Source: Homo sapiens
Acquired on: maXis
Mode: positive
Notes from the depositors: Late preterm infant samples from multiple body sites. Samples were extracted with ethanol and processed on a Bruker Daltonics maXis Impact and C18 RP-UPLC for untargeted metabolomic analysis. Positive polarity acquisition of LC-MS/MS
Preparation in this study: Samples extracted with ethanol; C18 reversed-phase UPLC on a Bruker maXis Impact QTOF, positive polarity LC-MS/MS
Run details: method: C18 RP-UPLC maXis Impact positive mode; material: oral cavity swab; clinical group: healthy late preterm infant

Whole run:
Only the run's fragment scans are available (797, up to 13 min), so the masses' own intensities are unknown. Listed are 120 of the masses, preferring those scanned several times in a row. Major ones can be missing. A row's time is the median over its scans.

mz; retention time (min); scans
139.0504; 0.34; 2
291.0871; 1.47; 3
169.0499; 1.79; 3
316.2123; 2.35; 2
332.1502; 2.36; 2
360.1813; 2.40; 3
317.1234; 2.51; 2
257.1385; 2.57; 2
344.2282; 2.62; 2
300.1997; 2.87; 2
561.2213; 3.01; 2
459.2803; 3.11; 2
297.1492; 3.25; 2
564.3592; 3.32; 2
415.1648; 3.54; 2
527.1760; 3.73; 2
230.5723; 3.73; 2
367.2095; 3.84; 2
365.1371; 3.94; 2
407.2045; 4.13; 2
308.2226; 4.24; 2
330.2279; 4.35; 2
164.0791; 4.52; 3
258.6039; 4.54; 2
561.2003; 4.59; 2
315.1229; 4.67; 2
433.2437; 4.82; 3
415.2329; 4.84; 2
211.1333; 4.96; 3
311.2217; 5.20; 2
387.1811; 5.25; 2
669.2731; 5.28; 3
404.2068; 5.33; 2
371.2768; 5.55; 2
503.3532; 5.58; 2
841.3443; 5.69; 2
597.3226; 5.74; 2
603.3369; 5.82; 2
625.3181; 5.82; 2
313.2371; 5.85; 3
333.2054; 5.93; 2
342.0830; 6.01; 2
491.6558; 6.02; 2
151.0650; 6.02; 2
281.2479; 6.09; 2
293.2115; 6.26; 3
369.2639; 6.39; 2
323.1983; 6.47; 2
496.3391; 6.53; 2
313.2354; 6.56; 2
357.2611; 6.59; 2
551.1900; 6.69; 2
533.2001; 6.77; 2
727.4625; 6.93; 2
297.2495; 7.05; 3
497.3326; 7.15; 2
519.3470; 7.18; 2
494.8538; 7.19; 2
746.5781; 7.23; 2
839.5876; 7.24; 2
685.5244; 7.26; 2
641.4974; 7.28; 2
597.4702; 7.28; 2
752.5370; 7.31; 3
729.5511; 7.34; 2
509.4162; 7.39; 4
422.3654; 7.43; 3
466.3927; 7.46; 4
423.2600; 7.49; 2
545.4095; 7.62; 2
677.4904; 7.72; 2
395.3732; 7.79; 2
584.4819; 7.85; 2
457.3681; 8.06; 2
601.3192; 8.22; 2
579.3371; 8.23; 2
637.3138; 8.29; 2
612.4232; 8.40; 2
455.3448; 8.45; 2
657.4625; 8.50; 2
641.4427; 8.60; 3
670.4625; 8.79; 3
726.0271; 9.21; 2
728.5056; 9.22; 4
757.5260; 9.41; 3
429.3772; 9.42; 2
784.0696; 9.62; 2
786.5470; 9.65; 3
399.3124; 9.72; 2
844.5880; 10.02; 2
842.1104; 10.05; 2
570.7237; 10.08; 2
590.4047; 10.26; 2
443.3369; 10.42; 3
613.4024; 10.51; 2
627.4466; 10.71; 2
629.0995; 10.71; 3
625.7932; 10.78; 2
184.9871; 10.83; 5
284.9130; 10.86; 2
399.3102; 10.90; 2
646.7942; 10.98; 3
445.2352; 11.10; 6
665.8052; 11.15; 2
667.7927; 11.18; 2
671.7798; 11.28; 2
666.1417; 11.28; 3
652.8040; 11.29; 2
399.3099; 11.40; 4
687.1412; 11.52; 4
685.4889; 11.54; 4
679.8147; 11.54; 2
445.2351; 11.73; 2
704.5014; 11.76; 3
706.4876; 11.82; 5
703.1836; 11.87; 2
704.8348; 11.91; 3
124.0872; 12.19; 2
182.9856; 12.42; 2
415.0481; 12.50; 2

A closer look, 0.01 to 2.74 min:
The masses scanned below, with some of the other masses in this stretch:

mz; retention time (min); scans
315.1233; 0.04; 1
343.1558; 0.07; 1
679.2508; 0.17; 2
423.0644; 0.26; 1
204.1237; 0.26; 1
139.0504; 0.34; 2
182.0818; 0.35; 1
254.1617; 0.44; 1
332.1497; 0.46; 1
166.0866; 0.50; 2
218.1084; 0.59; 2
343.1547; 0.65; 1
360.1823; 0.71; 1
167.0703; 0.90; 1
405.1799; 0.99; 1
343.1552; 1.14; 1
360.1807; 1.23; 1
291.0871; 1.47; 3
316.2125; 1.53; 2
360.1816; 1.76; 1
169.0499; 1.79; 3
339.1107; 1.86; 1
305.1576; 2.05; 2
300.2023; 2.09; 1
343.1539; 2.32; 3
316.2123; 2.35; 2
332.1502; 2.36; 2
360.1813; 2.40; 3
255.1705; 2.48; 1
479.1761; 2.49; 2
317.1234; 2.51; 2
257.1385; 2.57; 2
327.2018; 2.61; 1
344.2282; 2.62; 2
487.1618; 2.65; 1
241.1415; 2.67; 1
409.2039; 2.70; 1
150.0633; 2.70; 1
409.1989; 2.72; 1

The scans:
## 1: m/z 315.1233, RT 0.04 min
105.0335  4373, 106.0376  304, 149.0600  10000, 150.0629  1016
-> Tentatively Diethylene glycol dibenzoate, O=C(OCCOCCOC(=O)c1ccccc1)c1ccccc1 (C18H18O5, [M+H]+). Confidence 0.56.
Chance of each structure for C18H18O5 [M+H]+:
Diethylene glycol dibenzoate, O=C(OCCOCCOC(=O)c1ccccc1)c1ccccc1, p=56%
other, p=44%

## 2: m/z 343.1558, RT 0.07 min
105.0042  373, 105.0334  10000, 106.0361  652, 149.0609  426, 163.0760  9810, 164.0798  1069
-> Tentatively Di(propylene glycol) dibenzoate, CC(COCC(C)OC(=O)c1ccccc1)OC(=O)c1ccccc1 (C20H22O5, [M+H]+). Confidence 0.61. Class: Benzene and substituted derivatives.
Chance of each structure for C20H22O5 [M+H]+:
Di(propylene glycol) dibenzoate, CC(COCC(C)OC(=O)c1ccccc1)OC(=O)c1ccccc1, p=61%
2-(2-benzoyloxypropoxy)propyl benzoate, CC(COC(=O)c1ccccc1)OCC(C)OC(=O)c1ccccc1, p=11%
3-(3-benzoyloxypropoxy)propyl benzoate, O=C(OCCCOCCCOC(=O)c1ccccc1)c1ccccc1, p=10%
2-(1-benzoyloxypropan-2-yloxy)propyl benzoate, CC(COC(=O)c1ccccc1)OC(C)COC(=O)c1ccccc1, p=9%
other, p=9%

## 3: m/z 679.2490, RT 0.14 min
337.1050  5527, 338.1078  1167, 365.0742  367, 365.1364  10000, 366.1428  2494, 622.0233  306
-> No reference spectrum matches. Formula candidates: C29H43O18+ 0.08.

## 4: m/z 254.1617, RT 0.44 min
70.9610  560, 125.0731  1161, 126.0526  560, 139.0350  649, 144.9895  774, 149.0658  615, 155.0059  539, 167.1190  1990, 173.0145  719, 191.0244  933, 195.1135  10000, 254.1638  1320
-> [M+H]+ of C11H19N5O2; a weak lead is Verpacamide A, NC(N)=NCCCC1NC(=O)C2CCCN2C1=O or something close to it. A better scan would help confirm this. Confidence 0.57.

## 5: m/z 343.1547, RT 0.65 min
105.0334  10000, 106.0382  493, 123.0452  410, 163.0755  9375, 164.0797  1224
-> Tentatively Di(propylene glycol) dibenzoate, CC(COCC(C)OC(=O)c1ccccc1)OC(=O)c1ccccc1 (C20H22O5, [M+H]+). Confidence 0.61. Class: Benzene and substituted derivatives.
Chance of each structure for C20H22O5 [M+H]+:
Di(propylene glycol) dibenzoate, CC(COCC(C)OC(=O)c1ccccc1)OC(=O)c1ccccc1, p=61%
2-(2-benzoyloxypropoxy)propyl benzoate, CC(COC(=O)c1ccccc1)OCC(C)OC(=O)c1ccccc1, p=11%
3-(3-benzoyloxypropoxy)propyl benzoate, O=C(OCCCOCCCOC(=O)c1ccccc1)c1ccccc1, p=10%
2-(1-benzoyloxypropan-2-yloxy)propyl benzoate, CC(COC(=O)c1ccccc1)OC(C)COC(=O)c1ccccc1, p=9%
other, p=9%

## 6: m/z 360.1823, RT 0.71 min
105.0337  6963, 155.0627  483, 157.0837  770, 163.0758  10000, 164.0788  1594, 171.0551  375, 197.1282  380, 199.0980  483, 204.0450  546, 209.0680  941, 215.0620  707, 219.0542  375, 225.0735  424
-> Tentatively Di(propylene glycol) dibenzoate, CC(COCC(C)OC(=O)c1ccccc1)OC(=O)c1ccccc1 (C20H22O5, [M+NH4]+). Confidence 0.61. Class: Benzene and substituted derivatives.
Chance of each structure for C20H22O5 [M+NH4]+:
Di(propylene glycol) dibenzoate, CC(COCC(C)OC(=O)c1ccccc1)OC(=O)c1ccccc1, p=61%
2-(2-benzoyloxypropoxy)propyl benzoate, CC(COC(=O)c1ccccc1)OCC(C)OC(=O)c1ccccc1, p=14%
2-(1-benzoyloxypropan-2-yloxy)propyl benzoate, CC(COC(=O)c1ccccc1)OC(C)COC(=O)c1ccccc1, p=6%
3-(3-benzoyloxypropoxy)propyl benzoate, O=C(OCCCOCCCOC(=O)c1ccccc1)c1ccccc1, p=4%
other, p=15%

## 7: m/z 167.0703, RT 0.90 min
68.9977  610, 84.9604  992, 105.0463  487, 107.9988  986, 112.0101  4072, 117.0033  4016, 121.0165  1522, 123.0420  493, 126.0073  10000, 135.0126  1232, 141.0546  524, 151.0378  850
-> Best ion formula, uncertain: C9H11O3+. The call may need more than this one scan. Some main peaks are unassigned, so the spectrum may be mixed.

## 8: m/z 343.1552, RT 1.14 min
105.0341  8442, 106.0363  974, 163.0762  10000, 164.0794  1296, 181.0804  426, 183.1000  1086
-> Tentatively Di(propylene glycol) dibenzoate, CC(COCC(C)OC(=O)c1ccccc1)OC(=O)c1ccccc1 (C20H22O5, [M+H]+). Confidence 0.61. Class: Benzene and substituted derivatives.
Chance of each structure for C20H22O5 [M+H]+:
Di(propylene glycol) dibenzoate, CC(COCC(C)OC(=O)c1ccccc1)OC(=O)c1ccccc1, p=61%
2-(2-benzoyloxypropoxy)propyl benzoate, CC(COC(=O)c1ccccc1)OCC(C)OC(=O)c1ccccc1, p=11%
3-(3-benzoyloxypropoxy)propyl benzoate, O=C(OCCCOCCCOC(=O)c1ccccc1)c1ccccc1, p=10%
2-(1-benzoyloxypropan-2-yloxy)propyl benzoate, CC(COC(=O)c1ccccc1)OC(C)COC(=O)c1ccccc1, p=9%
other, p=9%

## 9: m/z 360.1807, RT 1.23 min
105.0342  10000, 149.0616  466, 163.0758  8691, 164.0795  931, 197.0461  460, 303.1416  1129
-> Tentatively Di(propylene glycol) dibenzoate, CC(COCC(C)OC(=O)c1ccccc1)OC(=O)c1ccccc1 (C20H22O5, [M+NH4]+). Confidence 0.62. Class: Benzene and substituted derivatives.
Chance of each structure for C20H22O5 [M+NH4]+:
Di(propylene glycol) dibenzoate, CC(COCC(C)OC(=O)c1ccccc1)OC(=O)c1ccccc1, p=62%
2-(2-benzoyloxypropoxy)propyl benzoate, CC(COC(=O)c1ccccc1)OCC(C)OC(=O)c1ccccc1, p=14%
2-(1-benzoyloxypropan-2-yloxy)propyl benzoate, CC(COC(=O)c1ccccc1)OC(C)COC(=O)c1ccccc1, p=6%
3-(3-benzoyloxypropoxy)propyl benzoate, O=C(OCCCOCCCOC(=O)c1ccccc1)c1ccccc1, p=4%
other, p=14%

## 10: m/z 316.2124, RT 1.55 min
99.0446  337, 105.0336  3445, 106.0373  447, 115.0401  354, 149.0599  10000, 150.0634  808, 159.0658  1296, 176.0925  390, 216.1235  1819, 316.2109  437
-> [M+H]+ of C16H29NO5; a weak lead is COC(=O)CCC(=O)OCCN1C(C)(C)CC(O)CC1(C)C or something close to it. A better scan would help confirm this. Confidence 0.52.
Chance of each structure for C16H29NO5 [M+H]+:
COC(=O)CCC(=O)OCCN1C(C)(C)CC(O)CC1(C)C, p=33%
C=C(CC(=O)OC)OOCCN1C(C)(C)CC(O)CC1(C)C, p=6%
COC(=O)CCC(=O)OCCN1C(C)(C)CCC(O)C1(C)C, p=4%
other, p=57%

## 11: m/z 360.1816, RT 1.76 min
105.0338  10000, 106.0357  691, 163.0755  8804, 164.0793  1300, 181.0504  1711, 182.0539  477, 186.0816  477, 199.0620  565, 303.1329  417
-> Tentatively Di(propylene glycol) dibenzoate, CC(COCC(C)OC(=O)c1ccccc1)OC(=O)c1ccccc1 (C20H22O5, [M+NH4]+). Confidence 0.62. Class: Benzene and substituted derivatives.
Chance of each structure for C20H22O5 [M+NH4]+:
Di(propylene glycol) dibenzoate, CC(COCC(C)OC(=O)c1ccccc1)OC(=O)c1ccccc1, p=62%
2-(2-benzoyloxypropoxy)propyl benzoate, CC(COC(=O)c1ccccc1)OCC(C)OC(=O)c1ccccc1, p=14%
2-(1-benzoyloxypropan-2-yloxy)propyl benzoate, CC(COC(=O)c1ccccc1)OC(C)COC(=O)c1ccccc1, p=6%
3-(3-benzoyloxypropoxy)propyl benzoate, O=C(OCCCOCCCOC(=O)c1ccccc1)c1ccccc1, p=4%
other, p=14%

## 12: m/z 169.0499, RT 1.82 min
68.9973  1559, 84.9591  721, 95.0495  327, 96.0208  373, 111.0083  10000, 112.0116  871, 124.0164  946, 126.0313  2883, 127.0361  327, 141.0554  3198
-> Tentatively 2,6-Dimethoxyquinone, COC1=CC(=O)C=C(OC)C1=O (C8H8O4, [M+H]+). Confidence 0.60. Class: Organooxygen compounds.
Chance of each structure for C8H8O4 [M+H]+:
2,6-Dimethoxyquinone, COC1=CC(=O)C=C(OC)C1=O, p=60%
2,5-Dimethoxy-1,4-benzoquinone, COC1=CC(=O)C(OC)=CC1=O, p=14%
4,5-dimethoxycyclohexa-3,5-diene-1,2-dione, COC1=CC(=O)C(=O)C=C1OC, p=5%
3,5-dimethoxycyclohexa-3,5-diene-1,2-dione, COC1=CC(=O)C(=O)C(OC)=C1, p=4%
other, p=17%

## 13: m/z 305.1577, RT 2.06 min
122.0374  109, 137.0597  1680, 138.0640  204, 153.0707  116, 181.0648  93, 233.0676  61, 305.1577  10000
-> [M+Na]+ of C12H26O7, probably Hexaethylene glycol, OCCOCCOCCOCCOCCOCCO. This ion alone may not settle the call. Confidence 0.80.

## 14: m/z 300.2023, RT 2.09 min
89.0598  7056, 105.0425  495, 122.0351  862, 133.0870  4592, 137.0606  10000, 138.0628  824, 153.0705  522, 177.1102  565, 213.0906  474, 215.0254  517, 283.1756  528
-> Comes out with scan 13, and together they fit one molecule, C12H26O7, as [M+Na]+ there and [M+NH4]+ here. Best structure, with high confidence: Hexaethylene glycol, OCCOCCOCCOCCOCCOCCO (C12H26O7, [M+NH4]+). Confidence 0.94. Class: Organooxygen compounds.
Chance of each structure for C12H26O7 [M+NH4]+:
Hexaethylene glycol, OCCOCCOCCOCCOCCOCCO, p=94%
other, p=6%

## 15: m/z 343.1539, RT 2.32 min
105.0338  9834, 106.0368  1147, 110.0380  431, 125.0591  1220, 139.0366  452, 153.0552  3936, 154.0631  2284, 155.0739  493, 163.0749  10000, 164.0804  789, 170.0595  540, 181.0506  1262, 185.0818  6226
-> Likely Di(propylene glycol) dibenzoate, CC(COCC(C)OC(=O)c1ccccc1)OC(=O)c1ccccc1 or a close isomer (C20H22O5, [M+H]+). Confidence 0.86. Class: Benzene and substituted derivatives.
Chance of each structure for C20H22O5 [M+H]+:
Di(propylene glycol) dibenzoate, CC(COCC(C)OC(=O)c1ccccc1)OC(=O)c1ccccc1, p=39%
2-(2-benzoyloxypropoxy)propyl benzoate, CC(COC(=O)c1ccccc1)OCC(C)OC(=O)c1ccccc1, p=17%
3-(3-benzoyloxypropoxy)propyl benzoate, O=C(OCCCOCCCOC(=O)c1ccccc1)c1ccccc1, p=9%
2-(1-benzoyloxypropan-2-yloxy)propyl benzoate, CC(COC(=O)c1ccccc1)OC(C)COC(=O)c1ccccc1, p=4%
other, p=31%

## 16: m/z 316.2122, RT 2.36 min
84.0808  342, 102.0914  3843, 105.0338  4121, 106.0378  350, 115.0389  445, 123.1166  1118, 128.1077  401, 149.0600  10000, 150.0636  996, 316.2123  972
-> C16H30NO5+; most likely C16H29NO5 as [M+H]+. No structure assigned. A better scan would help confirm this. Confidence 0.85.
Chance of each structure for C16H29NO5 [M+H]+:
COC(=O)CCC(=O)OCCN1C(C)(C)CC(O)CC1(C)C, p=9%
CC1(C)CC(OC(=O)CCCC(=O)O)CC(C)(C)N1CCO (in silico), p=3%
other, p=88%

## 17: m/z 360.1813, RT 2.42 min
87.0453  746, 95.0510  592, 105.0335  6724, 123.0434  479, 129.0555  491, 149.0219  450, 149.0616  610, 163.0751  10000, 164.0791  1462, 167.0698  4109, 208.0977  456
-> Tentatively Di(propylene glycol) dibenzoate, CC(COCC(C)OC(=O)c1ccccc1)OC(=O)c1ccccc1 (C20H22O5, [M+NH4]+). Confidence 0.60. Class: Benzene and substituted derivatives.
Chance of each structure for C20H22O5 [M+NH4]+:
Di(propylene glycol) dibenzoate, CC(COCC(C)OC(=O)c1ccccc1)OC(=O)c1ccccc1, p=60%
2-(2-benzoyloxypropoxy)propyl benzoate, CC(COC(=O)c1ccccc1)OCC(C)OC(=O)c1ccccc1, p=14%
2-(1-benzoyloxypropan-2-yloxy)propyl benzoate, CC(COC(=O)c1ccccc1)OC(C)COC(=O)c1ccccc1, p=6%
3-(3-benzoyloxypropoxy)propyl benzoate, O=C(OCCCOCCCOC(=O)c1ccccc1)c1ccccc1, p=4%
other, p=16%

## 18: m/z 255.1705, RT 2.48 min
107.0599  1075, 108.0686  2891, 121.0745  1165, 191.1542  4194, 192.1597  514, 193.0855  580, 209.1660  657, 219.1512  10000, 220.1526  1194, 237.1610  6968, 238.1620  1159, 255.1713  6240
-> C13H23N2O3+; most likely C13H22N2O3 as [M+H]+. No structure assigned. Confidence 0.71.
Chance of each structure for C13H22N2O3 [M+H]+:
O=C(O)CCCCCCCCC(O)c1cnc[nH]1 (in silico), p=11%
other, p=89%

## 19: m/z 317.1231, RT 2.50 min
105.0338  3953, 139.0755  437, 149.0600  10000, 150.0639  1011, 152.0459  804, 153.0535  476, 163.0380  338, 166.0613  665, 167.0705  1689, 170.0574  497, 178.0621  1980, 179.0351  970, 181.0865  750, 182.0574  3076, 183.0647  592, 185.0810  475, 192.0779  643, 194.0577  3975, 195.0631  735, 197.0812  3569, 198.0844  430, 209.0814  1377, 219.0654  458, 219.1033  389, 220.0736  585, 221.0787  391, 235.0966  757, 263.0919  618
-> C14H21O8+; most likely C14H20O8 as [M+H]+. No structure assigned. A better scan would help confirm this. Confidence 0.78.

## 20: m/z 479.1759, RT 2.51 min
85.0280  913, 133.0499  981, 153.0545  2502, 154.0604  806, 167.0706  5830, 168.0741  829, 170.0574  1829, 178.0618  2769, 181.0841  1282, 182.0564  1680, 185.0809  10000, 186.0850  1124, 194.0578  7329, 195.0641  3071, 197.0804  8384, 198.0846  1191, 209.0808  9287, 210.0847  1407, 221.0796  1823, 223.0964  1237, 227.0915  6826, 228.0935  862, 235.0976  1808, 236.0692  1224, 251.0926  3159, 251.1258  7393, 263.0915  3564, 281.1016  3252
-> Likely Kelampayoside A, COc1cc(OC2OC(COC3OCC(O)(CO)C3O)C(O)C(O)C2O)cc(OC)c1OC or a close isomer (C20H30O13, [M+H]+). Confidence 0.87. Class: Organooxygen compounds.
Chance of each structure for C20H30O13 [M+H]+:
Kelampayoside A, COc1cc(OC2OC(COC3OCC(O)(CO)C3O)C(O)C(O)C2O)cc(OC)c1OC, p=24%
COc1cc(OC2OC(COC3OCC(O)C(O)C3O)C(O)C(O)C2O)cc(OC)c1OC, p=3%
other, p=73%

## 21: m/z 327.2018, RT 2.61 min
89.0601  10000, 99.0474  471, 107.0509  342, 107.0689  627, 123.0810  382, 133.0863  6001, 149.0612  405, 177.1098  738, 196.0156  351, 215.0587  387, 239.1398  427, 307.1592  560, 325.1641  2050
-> [M+H]+ of C14H30O8, probably heptaethylene glycol, OCCOCCOCCOCCOCCOCCOCCO. Confidence 0.90. Class: Organooxygen compounds. A better scan would help confirm this.
Chance of each structure for C14H30O8 [M+H]+:
heptaethylene glycol, OCCOCCOCCOCCOCCOCCOCCO, p=90%
other, p=10%

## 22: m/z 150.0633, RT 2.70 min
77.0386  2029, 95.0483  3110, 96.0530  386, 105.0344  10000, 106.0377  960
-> The ion is C9H9O2+. What was isolated is the M+1 isotope of that ion. Confidence 0.97.

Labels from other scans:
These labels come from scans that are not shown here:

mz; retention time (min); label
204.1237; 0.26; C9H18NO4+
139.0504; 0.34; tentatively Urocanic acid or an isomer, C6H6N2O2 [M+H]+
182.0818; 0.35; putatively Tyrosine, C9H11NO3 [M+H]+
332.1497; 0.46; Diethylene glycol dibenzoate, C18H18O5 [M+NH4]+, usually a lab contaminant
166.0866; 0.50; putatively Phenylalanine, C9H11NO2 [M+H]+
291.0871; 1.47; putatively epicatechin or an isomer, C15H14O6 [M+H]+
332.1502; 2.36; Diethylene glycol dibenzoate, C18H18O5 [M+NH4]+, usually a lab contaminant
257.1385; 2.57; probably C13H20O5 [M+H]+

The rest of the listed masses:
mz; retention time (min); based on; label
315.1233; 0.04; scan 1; tentatively Diethylene glycol dibenzoate, C18H18O5 [M+H]+, usually a lab contaminant
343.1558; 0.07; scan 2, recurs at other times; tentatively Di(propylene glycol) dibenzoate, C20H22O5 [M+H]+, usually a lab contaminant (perhaps background, or a peak's tail)
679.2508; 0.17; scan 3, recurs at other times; unlabelled (perhaps background, or a peak's tail)
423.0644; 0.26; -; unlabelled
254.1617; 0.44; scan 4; tentatively Verpacamide A or an isomer, C11H19N5O2 [M+H]+
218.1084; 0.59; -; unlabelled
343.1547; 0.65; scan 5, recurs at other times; tentatively Di(propylene glycol) dibenzoate, C20H22O5 [M+H]+, usually a lab contaminant (perhaps background, or a peak's tail)
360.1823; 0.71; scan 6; tentatively Di(propylene glycol) dibenzoate, C20H22O5 [M+NH4]+, usually a lab contaminant
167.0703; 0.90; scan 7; tentatively C9H11O3+ (the spectrum may be mixed)
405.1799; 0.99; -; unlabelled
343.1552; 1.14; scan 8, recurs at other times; tentatively Di(propylene glycol) dibenzoate, C20H22O5 [M+H]+, usually a lab contaminant (perhaps background, or a peak's tail)
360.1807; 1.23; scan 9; tentatively Di(propylene glycol) dibenzoate, C20H22O5 [M+NH4]+, usually a lab contaminant
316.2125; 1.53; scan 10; tentatively COC(=O)CCC(=O)OCCN1C(C)(C)CC(O)CC1(C)C or an isomer, C16H29NO5 [M+H]+, usually a lab contaminant
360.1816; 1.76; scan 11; tentatively Di(propylene glycol) dibenzoate, C20H22O5 [M+NH4]+, usually a lab contaminant
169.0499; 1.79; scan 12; tentatively 2,6-Dimethoxyquinone, C8H8O4 [M+H]+
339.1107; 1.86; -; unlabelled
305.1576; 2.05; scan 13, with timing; probably [M+Na]+ of the molecule that gives 300.2023 (Hexaethylene glycol), usually a lab contaminant
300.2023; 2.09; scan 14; Hexaethylene glycol, C12H26O7 [M+NH4]+, usually a lab contaminant
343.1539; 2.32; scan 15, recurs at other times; likely Di(propylene glycol) dibenzoate or an isomer, C20H22O5 [M+H]+, usually a lab contaminant (perhaps background, or a peak's tail)
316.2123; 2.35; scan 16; probably C16H29NO5 [M+H]+
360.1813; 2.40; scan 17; tentatively Di(propylene glycol) dibenzoate, C20H22O5 [M+NH4]+, usually a lab contaminant
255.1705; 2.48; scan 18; probably C13H22N2O3 [M+H]+
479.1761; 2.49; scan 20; likely Kelampayoside A or an isomer, C20H30O13 [M+H]+
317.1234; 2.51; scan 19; probably C14H20O8 [M+H]+
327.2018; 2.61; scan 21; likely heptaethylene glycol, C14H30O8 [M+H]+, usually a lab contaminant
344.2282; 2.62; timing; probably [M+NH4]+ of the molecule that gives 327.2018 (likely heptaethylene glycol), usually a lab contaminant
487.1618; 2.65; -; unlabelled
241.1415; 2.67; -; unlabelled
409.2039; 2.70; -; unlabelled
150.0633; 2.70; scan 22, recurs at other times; perhaps an isotope peak of C9H9O2+ (perhaps background, or a peak's tail)
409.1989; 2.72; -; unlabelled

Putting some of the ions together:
- At 2.09 min, 2 masses probably come from one molecule, Hexaethylene glycol (C12H26O7), usually a lab contaminant: 300.2023 [M+NH4]+ and 305.1576 [M+Na]+.
- At 2.61 min, 2 masses probably come from one molecule, likely heptaethylene glycol (C14H30O8), usually a lab contaminant: 327.2018 [M+H]+ and 344.2282 [M+NH4]+.